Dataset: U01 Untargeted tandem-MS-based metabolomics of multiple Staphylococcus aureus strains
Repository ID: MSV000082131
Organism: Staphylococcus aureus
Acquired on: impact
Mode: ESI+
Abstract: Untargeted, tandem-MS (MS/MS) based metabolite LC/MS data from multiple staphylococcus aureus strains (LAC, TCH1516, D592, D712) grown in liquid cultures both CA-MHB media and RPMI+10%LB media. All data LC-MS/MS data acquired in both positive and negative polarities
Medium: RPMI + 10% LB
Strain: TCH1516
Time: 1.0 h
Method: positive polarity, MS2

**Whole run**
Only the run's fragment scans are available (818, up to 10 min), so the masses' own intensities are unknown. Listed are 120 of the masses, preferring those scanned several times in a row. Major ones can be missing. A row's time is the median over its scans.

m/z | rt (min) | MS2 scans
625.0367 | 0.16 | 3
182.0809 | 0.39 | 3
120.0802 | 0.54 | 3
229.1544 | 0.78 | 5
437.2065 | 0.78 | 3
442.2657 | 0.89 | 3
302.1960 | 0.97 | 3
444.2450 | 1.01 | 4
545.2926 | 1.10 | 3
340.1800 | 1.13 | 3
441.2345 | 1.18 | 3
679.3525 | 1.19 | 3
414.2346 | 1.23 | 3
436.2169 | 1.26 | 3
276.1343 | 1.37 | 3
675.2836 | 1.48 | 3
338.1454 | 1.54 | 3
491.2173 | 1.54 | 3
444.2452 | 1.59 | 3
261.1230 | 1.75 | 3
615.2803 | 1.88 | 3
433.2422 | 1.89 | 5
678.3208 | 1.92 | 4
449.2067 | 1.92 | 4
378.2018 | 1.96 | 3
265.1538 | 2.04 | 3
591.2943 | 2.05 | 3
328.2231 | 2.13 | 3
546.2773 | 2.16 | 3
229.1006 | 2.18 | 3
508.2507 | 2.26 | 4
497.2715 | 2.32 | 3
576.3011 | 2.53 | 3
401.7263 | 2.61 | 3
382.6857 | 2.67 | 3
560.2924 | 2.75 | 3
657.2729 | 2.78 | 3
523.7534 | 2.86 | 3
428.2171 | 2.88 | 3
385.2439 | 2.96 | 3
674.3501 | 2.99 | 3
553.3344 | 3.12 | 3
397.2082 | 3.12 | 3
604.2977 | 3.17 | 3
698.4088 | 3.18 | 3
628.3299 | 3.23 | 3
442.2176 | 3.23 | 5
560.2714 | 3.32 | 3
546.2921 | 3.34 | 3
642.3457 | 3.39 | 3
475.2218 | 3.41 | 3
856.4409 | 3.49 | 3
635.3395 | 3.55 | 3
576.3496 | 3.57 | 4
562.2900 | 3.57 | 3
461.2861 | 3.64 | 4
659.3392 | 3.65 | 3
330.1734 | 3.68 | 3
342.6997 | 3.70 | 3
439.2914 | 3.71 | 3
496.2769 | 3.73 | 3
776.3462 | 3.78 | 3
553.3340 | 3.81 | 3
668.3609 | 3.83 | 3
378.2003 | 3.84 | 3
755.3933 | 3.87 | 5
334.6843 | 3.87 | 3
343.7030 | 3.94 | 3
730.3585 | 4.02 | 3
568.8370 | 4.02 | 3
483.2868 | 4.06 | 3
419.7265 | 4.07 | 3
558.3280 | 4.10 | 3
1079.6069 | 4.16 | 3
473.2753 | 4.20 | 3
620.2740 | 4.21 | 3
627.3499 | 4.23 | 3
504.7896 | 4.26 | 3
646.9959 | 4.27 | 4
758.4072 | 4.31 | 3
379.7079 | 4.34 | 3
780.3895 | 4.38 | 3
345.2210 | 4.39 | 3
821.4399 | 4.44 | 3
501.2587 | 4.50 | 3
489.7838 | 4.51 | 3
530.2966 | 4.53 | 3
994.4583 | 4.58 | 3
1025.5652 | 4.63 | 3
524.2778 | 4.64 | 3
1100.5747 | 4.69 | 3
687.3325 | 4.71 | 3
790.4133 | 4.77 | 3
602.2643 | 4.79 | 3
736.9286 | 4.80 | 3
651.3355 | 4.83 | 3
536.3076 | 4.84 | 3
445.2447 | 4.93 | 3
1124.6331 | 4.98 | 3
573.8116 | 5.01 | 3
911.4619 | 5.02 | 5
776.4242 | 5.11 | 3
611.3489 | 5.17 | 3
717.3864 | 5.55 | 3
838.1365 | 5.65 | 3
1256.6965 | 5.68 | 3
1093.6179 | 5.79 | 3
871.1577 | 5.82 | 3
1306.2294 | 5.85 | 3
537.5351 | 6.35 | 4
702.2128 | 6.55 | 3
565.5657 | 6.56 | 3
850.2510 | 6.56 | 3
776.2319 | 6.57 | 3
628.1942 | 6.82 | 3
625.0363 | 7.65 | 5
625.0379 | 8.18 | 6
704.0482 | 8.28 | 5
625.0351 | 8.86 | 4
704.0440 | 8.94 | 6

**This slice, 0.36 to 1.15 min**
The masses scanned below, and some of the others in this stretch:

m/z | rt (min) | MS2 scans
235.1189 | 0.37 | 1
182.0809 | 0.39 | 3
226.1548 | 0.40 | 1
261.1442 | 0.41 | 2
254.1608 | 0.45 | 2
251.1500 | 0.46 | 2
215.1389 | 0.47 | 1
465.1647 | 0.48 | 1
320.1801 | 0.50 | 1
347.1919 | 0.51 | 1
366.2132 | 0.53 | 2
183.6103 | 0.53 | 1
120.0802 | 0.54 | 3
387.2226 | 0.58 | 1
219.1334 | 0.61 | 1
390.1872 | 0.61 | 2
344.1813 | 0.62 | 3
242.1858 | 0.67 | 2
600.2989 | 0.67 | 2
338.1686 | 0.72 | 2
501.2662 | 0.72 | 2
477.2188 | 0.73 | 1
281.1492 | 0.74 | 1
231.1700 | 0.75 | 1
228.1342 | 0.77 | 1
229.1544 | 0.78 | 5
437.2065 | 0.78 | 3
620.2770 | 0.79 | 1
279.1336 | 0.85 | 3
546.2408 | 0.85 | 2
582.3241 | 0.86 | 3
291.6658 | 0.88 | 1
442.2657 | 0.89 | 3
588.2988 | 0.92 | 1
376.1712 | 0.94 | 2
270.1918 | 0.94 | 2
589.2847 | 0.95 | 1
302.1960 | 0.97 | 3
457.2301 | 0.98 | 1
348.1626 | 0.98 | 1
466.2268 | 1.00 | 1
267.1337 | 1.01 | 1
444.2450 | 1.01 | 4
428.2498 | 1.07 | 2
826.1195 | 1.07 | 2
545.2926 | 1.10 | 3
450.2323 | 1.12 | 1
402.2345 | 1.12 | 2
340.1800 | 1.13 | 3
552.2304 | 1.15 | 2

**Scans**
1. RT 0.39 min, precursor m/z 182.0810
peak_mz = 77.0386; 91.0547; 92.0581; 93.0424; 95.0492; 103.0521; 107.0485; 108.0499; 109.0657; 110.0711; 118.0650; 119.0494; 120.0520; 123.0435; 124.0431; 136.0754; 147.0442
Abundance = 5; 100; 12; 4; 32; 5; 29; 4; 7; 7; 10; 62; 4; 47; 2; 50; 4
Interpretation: Level 2: Tyrosine | C9H11NO3 | [M+H]+ | NC(Cc1ccc(O)cc1)C(=O)O. Class: Carboxylic acids and derivatives.
Annotated peaks:
- 77.0386: C6H5+ phenyl
- 91.0547: C7H7+ benzyl/tropylium
- 95.0492: C6H7O+ from *c1ccc(O)cc1
- 107.0485: C7H7O+ hydroxybenzyl
- 119.0494: C8H7O+ (CH5NO2 lost)
- 123.0435: C7H7O2+ (C2H5NO lost)
- 136.0754: C8H10NO+ tyrosine immonium

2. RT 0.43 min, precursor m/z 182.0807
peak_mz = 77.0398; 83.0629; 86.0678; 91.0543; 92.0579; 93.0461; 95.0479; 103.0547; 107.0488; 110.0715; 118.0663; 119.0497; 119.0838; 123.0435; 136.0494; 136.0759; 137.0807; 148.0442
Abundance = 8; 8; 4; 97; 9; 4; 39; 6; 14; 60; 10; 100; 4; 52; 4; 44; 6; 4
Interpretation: Formula C9H11NO3, ion [M+H]+. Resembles Tyrosine (NC(Cc1ccc(O)cc1)C(=O)O) but not peak for peak; possibly an isomer. Compound class: Organic acids and derivatives / Carboxylic acids and derivatives.
Annotated peaks:
- 91.0543: C7H7+ (C2H5NO3 lost)
- 95.0479: C6H7O+ (C3H5NO2 lost)
- 107.0488: C7H7O+ (C2H5NO2 lost)
- 119.0497: C8H7O+ (CH5NO2 lost)
- 123.0435: C7H7O2+ (C2H5NO lost)
- 136.0759: C8H10NO+ (CH2O2 lost)

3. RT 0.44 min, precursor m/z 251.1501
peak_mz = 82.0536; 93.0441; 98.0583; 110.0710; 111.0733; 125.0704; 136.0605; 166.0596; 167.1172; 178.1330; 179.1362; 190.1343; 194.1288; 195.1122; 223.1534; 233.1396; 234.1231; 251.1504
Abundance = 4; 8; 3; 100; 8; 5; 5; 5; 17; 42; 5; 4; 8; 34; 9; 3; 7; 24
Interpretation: Ion formula C12H19N4O2+; adduct and structure open. Confidence 0.97.
Annotated peaks:
- 93.0441: C5H5N2+
- 110.0710: C5H8N3+
- 125.0704: C6H9N2O+
- 166.0596: C7H8N3O2+ (C5H11N lost)
- 167.1172: C9H15N2O+ (C3H4N2O lost)
- 178.1330: C10H16N3+ (C2H3NO2 lost)
- 190.1343: C11H16N3+ (CH3NO2 lost)
- 194.1288: C10H16N3O+ (C2H3NO lost)
- 195.1122: C10H15N2O2+ (C2H4N2 lost)
- 223.1534: C11H19N4O+ (CO lost)
- 234.1231: C12H16N3O2+ (NH3 lost)
- 251.1504: C12H19N4O2+ (precursor)

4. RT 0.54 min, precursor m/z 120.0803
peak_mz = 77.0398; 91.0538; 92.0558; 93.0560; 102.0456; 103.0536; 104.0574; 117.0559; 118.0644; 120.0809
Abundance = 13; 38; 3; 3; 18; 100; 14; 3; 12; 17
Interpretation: Ion formula C8H10N+; adduct and structure open. Confidence 1.00.
Annotated peaks:
- 91.0538: C7H7+ (CH3N lost)
- 103.0536: C8H7+ (NH3 lost)
- 120.0809: C8H10N+ (precursor)

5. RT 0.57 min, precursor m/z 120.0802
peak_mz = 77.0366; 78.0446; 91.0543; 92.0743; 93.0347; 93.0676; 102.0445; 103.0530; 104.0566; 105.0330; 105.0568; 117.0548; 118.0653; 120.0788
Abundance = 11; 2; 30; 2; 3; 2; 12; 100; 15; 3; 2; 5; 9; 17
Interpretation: Ion formula C8H10N+; adduct and structure open. Confidence 1.00.
Annotated peaks:
- 91.0543: C7H7+ (CH3N lost)
- 103.0530: C8H7+ (NH3 lost)
- 120.0788: C8H10N+ (precursor)

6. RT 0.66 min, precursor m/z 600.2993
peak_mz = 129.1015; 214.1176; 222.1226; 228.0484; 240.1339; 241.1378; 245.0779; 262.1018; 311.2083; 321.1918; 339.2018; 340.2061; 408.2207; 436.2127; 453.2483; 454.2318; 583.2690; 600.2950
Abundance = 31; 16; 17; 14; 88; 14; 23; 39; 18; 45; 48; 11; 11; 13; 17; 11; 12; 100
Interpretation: C25H42N7O10+; most likely C25H41N7O10 as [M+H]+. No structure assigned. Confidence 0.90.
Annotated peaks:
- 129.1015: C6H13N2O+
- 214.1176: C9H16N3O3+
- 222.1226: C11H16N3O2+
- 240.1339: C11H18N3O3+
- 583.2690: C25H39N6O10+ (NH3 lost)
- 600.2950: C25H42N7O10+ (precursor)

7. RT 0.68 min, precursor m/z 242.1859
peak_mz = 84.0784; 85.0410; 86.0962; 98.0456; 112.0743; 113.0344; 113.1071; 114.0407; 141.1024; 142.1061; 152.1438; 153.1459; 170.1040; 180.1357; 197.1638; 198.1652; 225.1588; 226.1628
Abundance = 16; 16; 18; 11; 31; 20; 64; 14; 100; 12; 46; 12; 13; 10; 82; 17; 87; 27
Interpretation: C12H24N3O2+; most likely C12H23N3O2 as [M+H]+. No structure assigned. Confidence 0.83.
Annotated peaks:
- 86.0962: C5H12N+
- 112.0743: C6H10NO+
- 113.0344: C4H5N2O2+
- 113.1071: C6H13N2+
- 141.1024: C7H13N2O+
- 152.1438: C10H18N+ (C2H6N2O2 lost)
- 197.1638: C11H21N2O+ (CH3NO lost)
- 225.1588: C12H21N2O2+ (NH3 lost)
Ranked candidates for C12H23N3O2 [M+H]+:
- 0.25 3-(4-aminobutyl)-6-(2-methylpropyl)piperazine-2,5-dione, CC(C)CC1NC(=O)C(CCCCN)NC1=O
- 0.06 3-(4-aminobutyl)-6-[(2S)-butan-2-yl]piperazine-2,5-dione, CCC(C)C1NC(=O)C(CCCCN)NC1=O (in silico)
- 0.69 something else

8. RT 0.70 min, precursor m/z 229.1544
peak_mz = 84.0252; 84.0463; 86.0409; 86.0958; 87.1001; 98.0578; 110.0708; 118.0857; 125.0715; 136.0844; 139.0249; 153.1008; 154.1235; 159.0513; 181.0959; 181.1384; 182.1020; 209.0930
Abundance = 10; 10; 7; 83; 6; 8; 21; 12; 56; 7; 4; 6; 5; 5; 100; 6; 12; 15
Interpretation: Ion formula C11H21N2O3+; adduct and structure open. Confidence 0.95. Class: Carboxylic acids and derivatives. Possibly formed in the source.
Annotated peaks:
- 86.0958: C5H12N+
- 118.0857: C5H12NO2+
- 125.0715: C6H9N2O+
- 153.1008: C8H13N2O+ (C3H8O2 lost)
- 181.0959: C9H13N2O2+

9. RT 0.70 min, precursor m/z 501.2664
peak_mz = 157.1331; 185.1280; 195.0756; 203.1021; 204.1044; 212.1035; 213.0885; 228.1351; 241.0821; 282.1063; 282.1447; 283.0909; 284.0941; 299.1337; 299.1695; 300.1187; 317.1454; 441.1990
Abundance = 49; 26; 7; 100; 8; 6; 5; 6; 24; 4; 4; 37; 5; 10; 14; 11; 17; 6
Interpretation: C21H37N6O8+; most likely C21H36N6O8 as [M+H]+. No structure assigned. Confidence 0.99. Class: Polypeptides.
Annotated peaks:
- 157.1331: C8H17N2O+
- 185.1280: C9H17N2O2+
- 195.0756: C9H11N2O3+
- 282.1063: C12H16N3O5+
- 282.1447: C13H20N3O4+
- 283.0909: C12H15N2O6+
- 299.1337: C12H19N4O5+
- 300.1187: C12H18N3O6+
- 317.1454: C12H21N4O6+
- 441.1990: C19H29N4O8+ (C2H8N2 lost)
Ranked candidates for C21H36N6O8 [M+H]+:
- 0.07 CC(C)CC(NC(=O)C(C)N)C(=O)NC(CC(N)=O)C(=O)N1CCCC1C(=O)NC(CO)C(=O)O (in silico)
- 0.04 CCC(C)C(NC(=O)C(C)N)C(=O)NC(CC(N)=O)C(=O)N1CCCC1C(=O)NC(CO)C(=O)O (in silico)
- 0.89 something else

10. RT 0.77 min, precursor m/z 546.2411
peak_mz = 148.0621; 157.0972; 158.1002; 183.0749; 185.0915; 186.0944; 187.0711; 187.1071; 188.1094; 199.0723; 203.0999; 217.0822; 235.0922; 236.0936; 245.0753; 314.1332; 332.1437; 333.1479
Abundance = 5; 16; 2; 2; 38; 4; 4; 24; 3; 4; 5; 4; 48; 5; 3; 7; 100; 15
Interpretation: C22H36N5O11+; most likely C22H35N5O11 as [M+H]+. No structure assigned. Confidence 0.97. Class: Polypeptides.
Annotated peaks:
- 148.0621: C6H6N5+
- 157.0972: C7H13N2O2+
- 185.0915: C8H13N2O3+
- 187.0711: C7H11N2O4+
- 187.1071: C8H15N2O3+
- 235.0922: C8H15N2O6+
- 314.1332: C13H20N3O6+
- 332.1437: C13H22N3O7+
Ranked candidates for C22H35N5O11 [M+H]+:
- 0.22 CC(C)C(NC(=O)C(N)CC(=O)O)C(=O)N1CCCC1C(=O)NC(CO)C(=O)NC(CCC(=O)O)C(=O)O (in silico)
- 0.78 something else

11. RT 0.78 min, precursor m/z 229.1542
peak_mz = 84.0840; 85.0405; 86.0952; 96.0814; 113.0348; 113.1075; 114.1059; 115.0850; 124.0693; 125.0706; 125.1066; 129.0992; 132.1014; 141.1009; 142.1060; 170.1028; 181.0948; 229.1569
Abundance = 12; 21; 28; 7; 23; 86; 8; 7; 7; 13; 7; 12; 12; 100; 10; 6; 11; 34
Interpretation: C11H21N2O3+; most likely C11H20N2O3 as [M+H]+. No structure assigned. Confidence 0.94. Class: Carboxylic acids and derivatives.
Annotated peaks:
- 85.0405: C3H5N2O+
- 86.0952: C5H12N+
- 96.0814: C6H10N+
- 113.0348: C4H5N2O2+
- 113.1075: C6H13N2+
- 115.0850: C5H11N2O+
- 125.0706: C6H9N2O+
- 125.1066: C7H13N2+
- 132.1014: C6H14NO2+ (C5H7NO lost)
- 141.1009: C7H13N2O+ (C4H8O2 lost)
- 181.0948: C9H13N2O2+

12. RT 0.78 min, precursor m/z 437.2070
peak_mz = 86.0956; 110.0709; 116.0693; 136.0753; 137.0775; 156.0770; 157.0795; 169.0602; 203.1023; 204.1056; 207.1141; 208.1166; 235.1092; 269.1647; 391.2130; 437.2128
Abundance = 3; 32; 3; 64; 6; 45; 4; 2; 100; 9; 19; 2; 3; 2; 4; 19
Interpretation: C20H29N4O7+; most likely C20H28N4O7 as [M+H]+. No structure assigned. Confidence 0.92. Class: Polypeptides.
Annotated peaks:
- 110.0709: C5H8N3+
- 136.0753: C8H10NO+
- 203.1023: C8H15N2O4+
- 207.1141: C16H15+
Ranked candidates for C20H28N4O7 [M+H]+:
- 0.14 CC(NC(=O)C(N)Cc1ccc(O)cc1)C(=O)N1CCCC1C(=O)NC(CO)C(=O)O (in silico)
- 0.03 CC(N)C(=O)NC(Cc1ccc(O)cc1)C(=O)N1CCCC1C(=O)NC(CO)C(=O)O (in silico)
- 0.83 something else

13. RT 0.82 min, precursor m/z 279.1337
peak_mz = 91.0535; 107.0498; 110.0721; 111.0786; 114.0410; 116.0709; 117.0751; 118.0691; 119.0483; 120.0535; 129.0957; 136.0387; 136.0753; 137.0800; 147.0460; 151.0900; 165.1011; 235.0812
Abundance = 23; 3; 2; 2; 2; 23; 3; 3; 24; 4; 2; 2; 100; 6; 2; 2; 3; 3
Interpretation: C14H18N2O4, [M+H]+: tyrosyl-proline or an isomer (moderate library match). NC(Cc1ccc(O)cc1)C(=O)N1CCCC1C(=O)O. Class: Carboxylic acids and derivatives.
Annotated peaks:
- 91.0535: C7H7+
- 116.0709: C5H10NO2+
- 119.0483: C8H7O+
- 136.0753: C8H10NO+

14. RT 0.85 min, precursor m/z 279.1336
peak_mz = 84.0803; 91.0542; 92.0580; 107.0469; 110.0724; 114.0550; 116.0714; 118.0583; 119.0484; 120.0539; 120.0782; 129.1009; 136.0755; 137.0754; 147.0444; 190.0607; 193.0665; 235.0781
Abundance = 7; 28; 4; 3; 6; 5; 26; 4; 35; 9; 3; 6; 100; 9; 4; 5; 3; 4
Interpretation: [M+H]+ of C14H18N2O4: tyrosyl-proline, NC(Cc1ccc(O)cc1)C(=O)N1CCCC1C(=O)O, or an isomer much like it. Confidence 0.93. Class: Carboxylic acids and derivatives.
Annotated peaks:
- 84.0803: C5H10N+
- 91.0542: C7H7+
- 114.0550: C5H8NO2+
- 116.0714: C5H10NO2+
- 119.0484: C8H7O+
- 129.1009: C6H13N2O+
- 136.0755: C8H10NO+

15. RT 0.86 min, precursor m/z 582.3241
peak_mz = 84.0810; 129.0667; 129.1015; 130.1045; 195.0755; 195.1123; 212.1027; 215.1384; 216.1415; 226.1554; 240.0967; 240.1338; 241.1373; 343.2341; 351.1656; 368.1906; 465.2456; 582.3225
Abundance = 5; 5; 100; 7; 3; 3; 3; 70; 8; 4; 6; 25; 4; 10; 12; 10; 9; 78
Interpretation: C26H44N7O8+; most likely C26H43N7O8 as [M+H]+. No structure assigned. Confidence 0.98. Class: Polypeptides.
Annotated peaks:
- 84.0810: C5H10N+
- 129.1015: C6H13N2O+
- 215.1384: C10H19N2O3+
- 240.1338: C11H18N3O3+
- 351.1656: C16H23N4O5+
- 368.1906: C16H26N5O5+
- 582.3225: C26H44N7O8+ (precursor)

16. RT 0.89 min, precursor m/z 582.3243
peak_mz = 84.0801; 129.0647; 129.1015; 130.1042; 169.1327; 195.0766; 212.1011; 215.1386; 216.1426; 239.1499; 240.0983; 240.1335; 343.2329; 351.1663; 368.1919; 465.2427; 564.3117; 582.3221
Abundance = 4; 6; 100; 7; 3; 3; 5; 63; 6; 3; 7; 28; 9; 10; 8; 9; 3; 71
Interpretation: C26H44N7O8+; most likely C26H43N7O8 as [M+H]+. No structure assigned. Confidence 0.98. Class: Polypeptides.
Annotated peaks:
- 129.0647: C5H9N2O2+
- 129.1015: C6H13N2O+
- 212.1011: C9H14N3O3+
- 215.1386: C10H19N2O3+
- 240.1335: C11H18N3O3+
- 343.2329: C16H31N4O4+
- 351.1663: C16H23N4O5+
- 368.1919: C16H26N5O5+
- 582.3221: C26H44N7O8+ (precursor)

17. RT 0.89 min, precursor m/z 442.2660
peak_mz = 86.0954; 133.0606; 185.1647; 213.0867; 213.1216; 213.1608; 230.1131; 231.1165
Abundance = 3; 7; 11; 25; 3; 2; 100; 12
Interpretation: C20H36N5O6+; most likely C20H35N5O6 as [M+H]+. No structure assigned. Confidence 1.00.
Annotated peaks:
- 133.0606: C4H9N2O3+
- 185.1647: C10H21N2O+
- 213.0867: C9H13N2O4+
- 230.1131: C9H16N3O4+
Ranked candidates for C20H35N5O6 [M+H]+:
- 0.10 CCC(C)C(N)C(=O)NC(C(=O)N1CCCC1C(=O)NC(CC(N)=O)C(=O)O)C(C)C (in silico)
- 0.07 CC(C)CC(N)C(=O)NC(C(=O)N1CCCC1C(=O)NC(CC(N)=O)C(=O)O)C(C)C (in silico)
- 0.83 something else

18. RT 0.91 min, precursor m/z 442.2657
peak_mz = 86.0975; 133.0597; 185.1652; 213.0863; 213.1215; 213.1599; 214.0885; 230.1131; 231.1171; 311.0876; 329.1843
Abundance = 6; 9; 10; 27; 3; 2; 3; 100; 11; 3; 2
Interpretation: C20H36N5O6+; most likely C20H35N5O6 as [M+H]+. No structure assigned. Confidence 0.99.
Annotated peaks:
- 133.0597: C4H9N2O3+
- 185.1652: C10H21N2O+
- 213.0863: C9H13N2O4+
- 230.1131: C9H16N3O4+
Ranked candidates for C20H35N5O6 [M+H]+:
- 0.10 CCC(C)C(N)C(=O)NC(C(=O)N1CCCC1C(=O)NC(CC(N)=O)C(=O)O)C(C)C (in silico)
- 0.07 CC(C)CC(N)C(=O)NC(C(=O)N1CCCC1C(=O)NC(CC(N)=O)C(=O)O)C(C)C (in silico)
- 0.83 something else

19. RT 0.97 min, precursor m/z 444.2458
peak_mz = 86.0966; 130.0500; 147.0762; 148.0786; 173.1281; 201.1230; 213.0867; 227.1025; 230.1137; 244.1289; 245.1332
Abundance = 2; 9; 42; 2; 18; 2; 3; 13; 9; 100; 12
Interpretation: C19H34N5O7+; most likely C19H33N5O7 as [M+H]+. No structure assigned. Confidence 1.00.
Annotated peaks:
- 130.0500: C5H8NO3+
- 147.0762: C5H11N2O3+
- 173.1281: C8H17N2O2+
- 227.1025: C10H15N2O4+
- 244.1289: C10H18N3O4+
Ranked candidates for C19H33N5O7 [M+H]+:
- 0.13 CCC(C)C(NC(=O)C(N)CO)C(=O)N1CCCC1C(=O)NC(CCC(N)=O)C(=O)O (in silico)
- 0.06 CC(C)CC(NC(=O)C(N)CO)C(=O)N1CCCC1C(=O)NC(CCC(N)=O)C(=O)O (in silico)
- 0.81 something else

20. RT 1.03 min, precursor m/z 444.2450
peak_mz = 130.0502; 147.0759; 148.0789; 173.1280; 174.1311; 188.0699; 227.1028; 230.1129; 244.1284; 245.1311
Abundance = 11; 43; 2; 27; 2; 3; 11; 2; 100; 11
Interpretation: C19H34N5O7+; most likely C19H33N5O7 as [M+H]+. No structure assigned. Confidence 1.00.
Annotated peaks:
- 130.0502: C5H8NO3+
- 147.0759: C5H11N2O3+
- 173.1280: C8H17N2O2+
- 227.1028: C10H15N2O4+
- 244.1284: C10H18N3O4+
Ranked candidates for C19H33N5O7 [M+H]+:
- 0.13 CCC(C)C(NC(=O)C(N)CO)C(=O)N1CCCC1C(=O)NC(CCC(N)=O)C(=O)O (in silico)
- 0.06 CC(C)CC(NC(=O)C(N)CO)C(=O)N1CCCC1C(=O)NC(CCC(N)=O)C(=O)O (in silico)
- 0.81 something else

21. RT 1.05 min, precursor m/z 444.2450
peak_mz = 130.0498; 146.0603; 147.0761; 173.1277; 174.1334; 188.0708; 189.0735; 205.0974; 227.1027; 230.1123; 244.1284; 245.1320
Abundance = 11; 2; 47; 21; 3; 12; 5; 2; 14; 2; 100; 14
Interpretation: C19H34N5O7+; most likely C19H33N5O7 as [M+H]+. No structure assigned. Confidence 1.00.
Annotated peaks:
- 130.0498: C5H8NO3+
- 147.0761: C5H11N2O3+
- 173.1277: C8H17N2O2+
- 188.0708: C11H10NO2+
- 227.1027: C10H15N2O4+
- 244.1284: C10H18N3O4+
Ranked candidates for C19H33N5O7 [M+H]+:
- 0.13 CCC(C)C(NC(=O)C(N)CO)C(=O)N1CCCC1C(=O)NC(CCC(N)=O)C(=O)O (in silico)
- 0.06 CC(C)CC(NC(=O)C(N)CO)C(=O)N1CCCC1C(=O)NC(CCC(N)=O)C(=O)O (in silico)
- 0.81 something else

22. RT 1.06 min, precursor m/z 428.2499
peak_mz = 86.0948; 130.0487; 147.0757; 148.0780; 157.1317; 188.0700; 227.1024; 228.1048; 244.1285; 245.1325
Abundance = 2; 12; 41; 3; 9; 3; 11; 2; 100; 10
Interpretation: C19H34N5O6+; most likely C19H33N5O6 as [M+H]+. No structure assigned. Confidence 0.99. Class: Polypeptides.
Annotated peaks:
- 130.0487: C5H8NO3+
- 147.0757: C5H11N2O3+
- 227.1024: C10H15N2O4+
- 244.1285: C10H18N3O4+
Ranked candidates for C19H33N5O6 [M+H]+:
- 0.14 CCC(C)C(NC(=O)C(C)N)C(=O)N1CCCC1C(=O)NC(CCC(N)=O)C(=O)O (in silico)
- 0.09 CC(C)CC(NC(=O)C(C)N)C(=O)N1CCCC1C(=O)NC(CCC(N)=O)C(=O)O (in silico)
- 0.77 something else

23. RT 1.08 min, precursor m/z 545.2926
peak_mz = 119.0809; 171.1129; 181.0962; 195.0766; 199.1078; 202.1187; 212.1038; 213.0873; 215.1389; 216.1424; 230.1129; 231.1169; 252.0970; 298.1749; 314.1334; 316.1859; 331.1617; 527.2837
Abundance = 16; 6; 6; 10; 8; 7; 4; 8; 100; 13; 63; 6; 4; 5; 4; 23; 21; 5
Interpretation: C23H41N6O9+; most likely C23H40N6O9 as [M+H]+. No structure assigned. Confidence 0.99. Class: Carboxylic acids and derivatives.
Annotated peaks:
- 119.0809: C4H11N2O2+
- 171.1129: C8H15N2O2+
- 181.0962: C9H13N2O2+
- 195.0766: C9H11N2O3+
- 199.1078: C9H15N2O3+
- 202.1187: C8H16N3O3+
- 215.1389: C10H19N2O3+
- 230.1129: C9H16N3O4+
- 252.0970: C11H14N3O4+
- 298.1749: C14H24N3O4+
- 314.1334: C13H20N3O6+
- 316.1859: C14H26N3O5+
- 331.1617: C13H23N4O6+
- 527.2837: C23H39N6O8+ (H2O lost)
Ranked candidates for C23H40N6O9 [M+H]+:
- 0.22 CC(C)C(NC(=O)C1CCCN1C(=O)C(NC(=O)C(CCC(N)=O)NC(=O)C(N)C(C)O)C(C)O)C(=O)O (in silico)
- 0.78 something else

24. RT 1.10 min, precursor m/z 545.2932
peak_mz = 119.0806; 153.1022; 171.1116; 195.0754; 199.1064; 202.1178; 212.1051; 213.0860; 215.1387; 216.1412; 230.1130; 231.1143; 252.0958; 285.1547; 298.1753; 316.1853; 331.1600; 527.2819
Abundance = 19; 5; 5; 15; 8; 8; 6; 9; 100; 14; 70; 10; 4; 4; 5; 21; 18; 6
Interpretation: C23H41N6O9+; most likely C23H40N6O9 as [M+H]+. No structure assigned. Confidence 0.99.
Annotated peaks:
- 119.0806: C4H11N2O2+
- 153.1022: C8H13N2O+
- 171.1116: C8H15N2O2+
- 195.0754: C9H11N2O3+
- 199.1064: C9H15N2O3+
- 202.1178: C8H16N3O3+
- 212.1051: C14H14NO+
- 215.1387: C10H19N2O3+
- 230.1130: C9H16N3O4+
- 298.1753: C14H24N3O4+
- 316.1853: C14H26N3O5+
- 331.1600: C13H23N4O6+
- 527.2819: C23H39N6O8+ (H2O lost)
Ranked candidates for C23H40N6O9 [M+H]+:
- 0.22 CC(C)C(NC(=O)C1CCCN1C(=O)C(NC(=O)C(CCC(N)=O)NC(=O)C(N)C(C)O)C(C)O)C(=O)O (in silico)
- 0.78 something else

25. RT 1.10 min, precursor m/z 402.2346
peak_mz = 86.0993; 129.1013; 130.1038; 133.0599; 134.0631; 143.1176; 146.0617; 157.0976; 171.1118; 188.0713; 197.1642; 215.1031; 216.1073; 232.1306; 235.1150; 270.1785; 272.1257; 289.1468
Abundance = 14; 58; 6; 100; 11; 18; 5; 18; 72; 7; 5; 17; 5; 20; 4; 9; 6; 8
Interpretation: C17H32N5O6+; most likely C17H31N5O6 as [M+H]+. No structure assigned. Confidence 0.96. Class: Polypeptides.
Annotated peaks:
- 129.1013: C6H13N2O+
- 133.0599: C4H9N2O3+
- 143.1176: C7H15N2O+
- 157.0976: C7H13N2O2+
- 171.1118: C8H15N2O2+
- 188.0713: C11H10NO2+
- 197.1642: C11H21N2O+
- 215.1031: C9H15N2O4+
- 232.1306: C14H18NO2+
- 270.1785: C13H24N3O3+
- 289.1468: C11H21N4O5+

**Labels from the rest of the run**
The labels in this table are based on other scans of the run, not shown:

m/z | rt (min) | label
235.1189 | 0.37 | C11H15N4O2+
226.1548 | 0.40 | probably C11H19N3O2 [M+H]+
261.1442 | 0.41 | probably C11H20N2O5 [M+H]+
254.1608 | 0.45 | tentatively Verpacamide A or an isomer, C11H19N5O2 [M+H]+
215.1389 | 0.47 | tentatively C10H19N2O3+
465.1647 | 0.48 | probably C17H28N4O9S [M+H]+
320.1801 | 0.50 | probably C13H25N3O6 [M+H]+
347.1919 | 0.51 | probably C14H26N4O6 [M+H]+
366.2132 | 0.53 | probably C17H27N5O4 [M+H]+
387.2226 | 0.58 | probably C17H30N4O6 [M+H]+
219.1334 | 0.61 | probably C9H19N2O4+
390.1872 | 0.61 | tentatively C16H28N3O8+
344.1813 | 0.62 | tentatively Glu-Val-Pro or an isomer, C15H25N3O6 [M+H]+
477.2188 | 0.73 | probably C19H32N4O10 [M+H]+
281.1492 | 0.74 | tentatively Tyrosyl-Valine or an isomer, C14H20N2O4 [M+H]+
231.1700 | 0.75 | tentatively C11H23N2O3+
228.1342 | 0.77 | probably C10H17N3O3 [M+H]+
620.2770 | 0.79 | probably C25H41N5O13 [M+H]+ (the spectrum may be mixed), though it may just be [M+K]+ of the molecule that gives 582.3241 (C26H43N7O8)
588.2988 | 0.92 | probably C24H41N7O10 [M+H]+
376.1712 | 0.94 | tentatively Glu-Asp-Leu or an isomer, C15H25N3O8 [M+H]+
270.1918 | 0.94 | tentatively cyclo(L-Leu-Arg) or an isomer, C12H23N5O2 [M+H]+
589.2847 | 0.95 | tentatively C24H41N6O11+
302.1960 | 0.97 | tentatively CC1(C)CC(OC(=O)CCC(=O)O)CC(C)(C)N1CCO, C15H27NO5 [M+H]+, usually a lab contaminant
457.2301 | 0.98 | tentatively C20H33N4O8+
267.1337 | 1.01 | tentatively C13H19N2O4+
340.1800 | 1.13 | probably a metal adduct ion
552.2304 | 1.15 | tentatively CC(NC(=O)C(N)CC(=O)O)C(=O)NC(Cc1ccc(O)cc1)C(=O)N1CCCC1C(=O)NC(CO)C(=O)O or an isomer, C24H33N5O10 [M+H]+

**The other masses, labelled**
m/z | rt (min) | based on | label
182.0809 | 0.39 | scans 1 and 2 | putatively Tyrosine, C9H11NO3 [M+H]+
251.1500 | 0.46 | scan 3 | C12H19N4O2+
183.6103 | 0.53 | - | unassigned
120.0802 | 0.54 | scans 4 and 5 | C8H10N+
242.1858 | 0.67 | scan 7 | probably C12H23N3O2 [M+H]+
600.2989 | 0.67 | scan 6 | probably C25H41N7O10 [M+H]+
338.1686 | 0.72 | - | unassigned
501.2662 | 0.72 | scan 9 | probably C21H36N6O8 [M+H]+
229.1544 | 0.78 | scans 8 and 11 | probably C11H20N2O3 [M+H]+
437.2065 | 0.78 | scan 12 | probably C20H28N4O7 [M+H]+
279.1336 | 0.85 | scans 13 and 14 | tyrosyl-proline or an isomer, C14H18N2O4 [M+H]+
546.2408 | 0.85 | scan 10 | probably C22H35N5O11 [M+H]+
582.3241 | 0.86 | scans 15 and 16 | probably C26H43N7O8 [M+H]+
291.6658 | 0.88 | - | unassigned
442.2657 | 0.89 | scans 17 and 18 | probably C20H35N5O6 [M+H]+
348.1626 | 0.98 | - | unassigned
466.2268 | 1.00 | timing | probably [M+Na]+ of the molecule that gives 444.2450 (C19H33N5O7)
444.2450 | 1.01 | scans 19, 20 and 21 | probably C19H33N5O7 [M+H]+
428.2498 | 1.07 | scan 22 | probably C19H33N5O6 [M+H]+
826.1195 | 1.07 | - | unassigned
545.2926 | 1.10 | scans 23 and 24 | probably C23H40N6O9 [M+H]+
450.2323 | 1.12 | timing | probably [M+Na]+ of the molecule that gives 428.2498 (C19H33N5O6)
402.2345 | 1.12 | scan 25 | probably C17H31N5O6 [M+H]+

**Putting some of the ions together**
- At 1.01 min, 2 masses probably come from one molecule, C19H33N5O7: 444.2450 [M+H]+ and 466.2268 [M+Na]+.
- At 1.07 min, 2 masses probably come from one molecule, C19H33N5O6: 428.2498 [M+H]+ and 450.2323 [M+Na]+.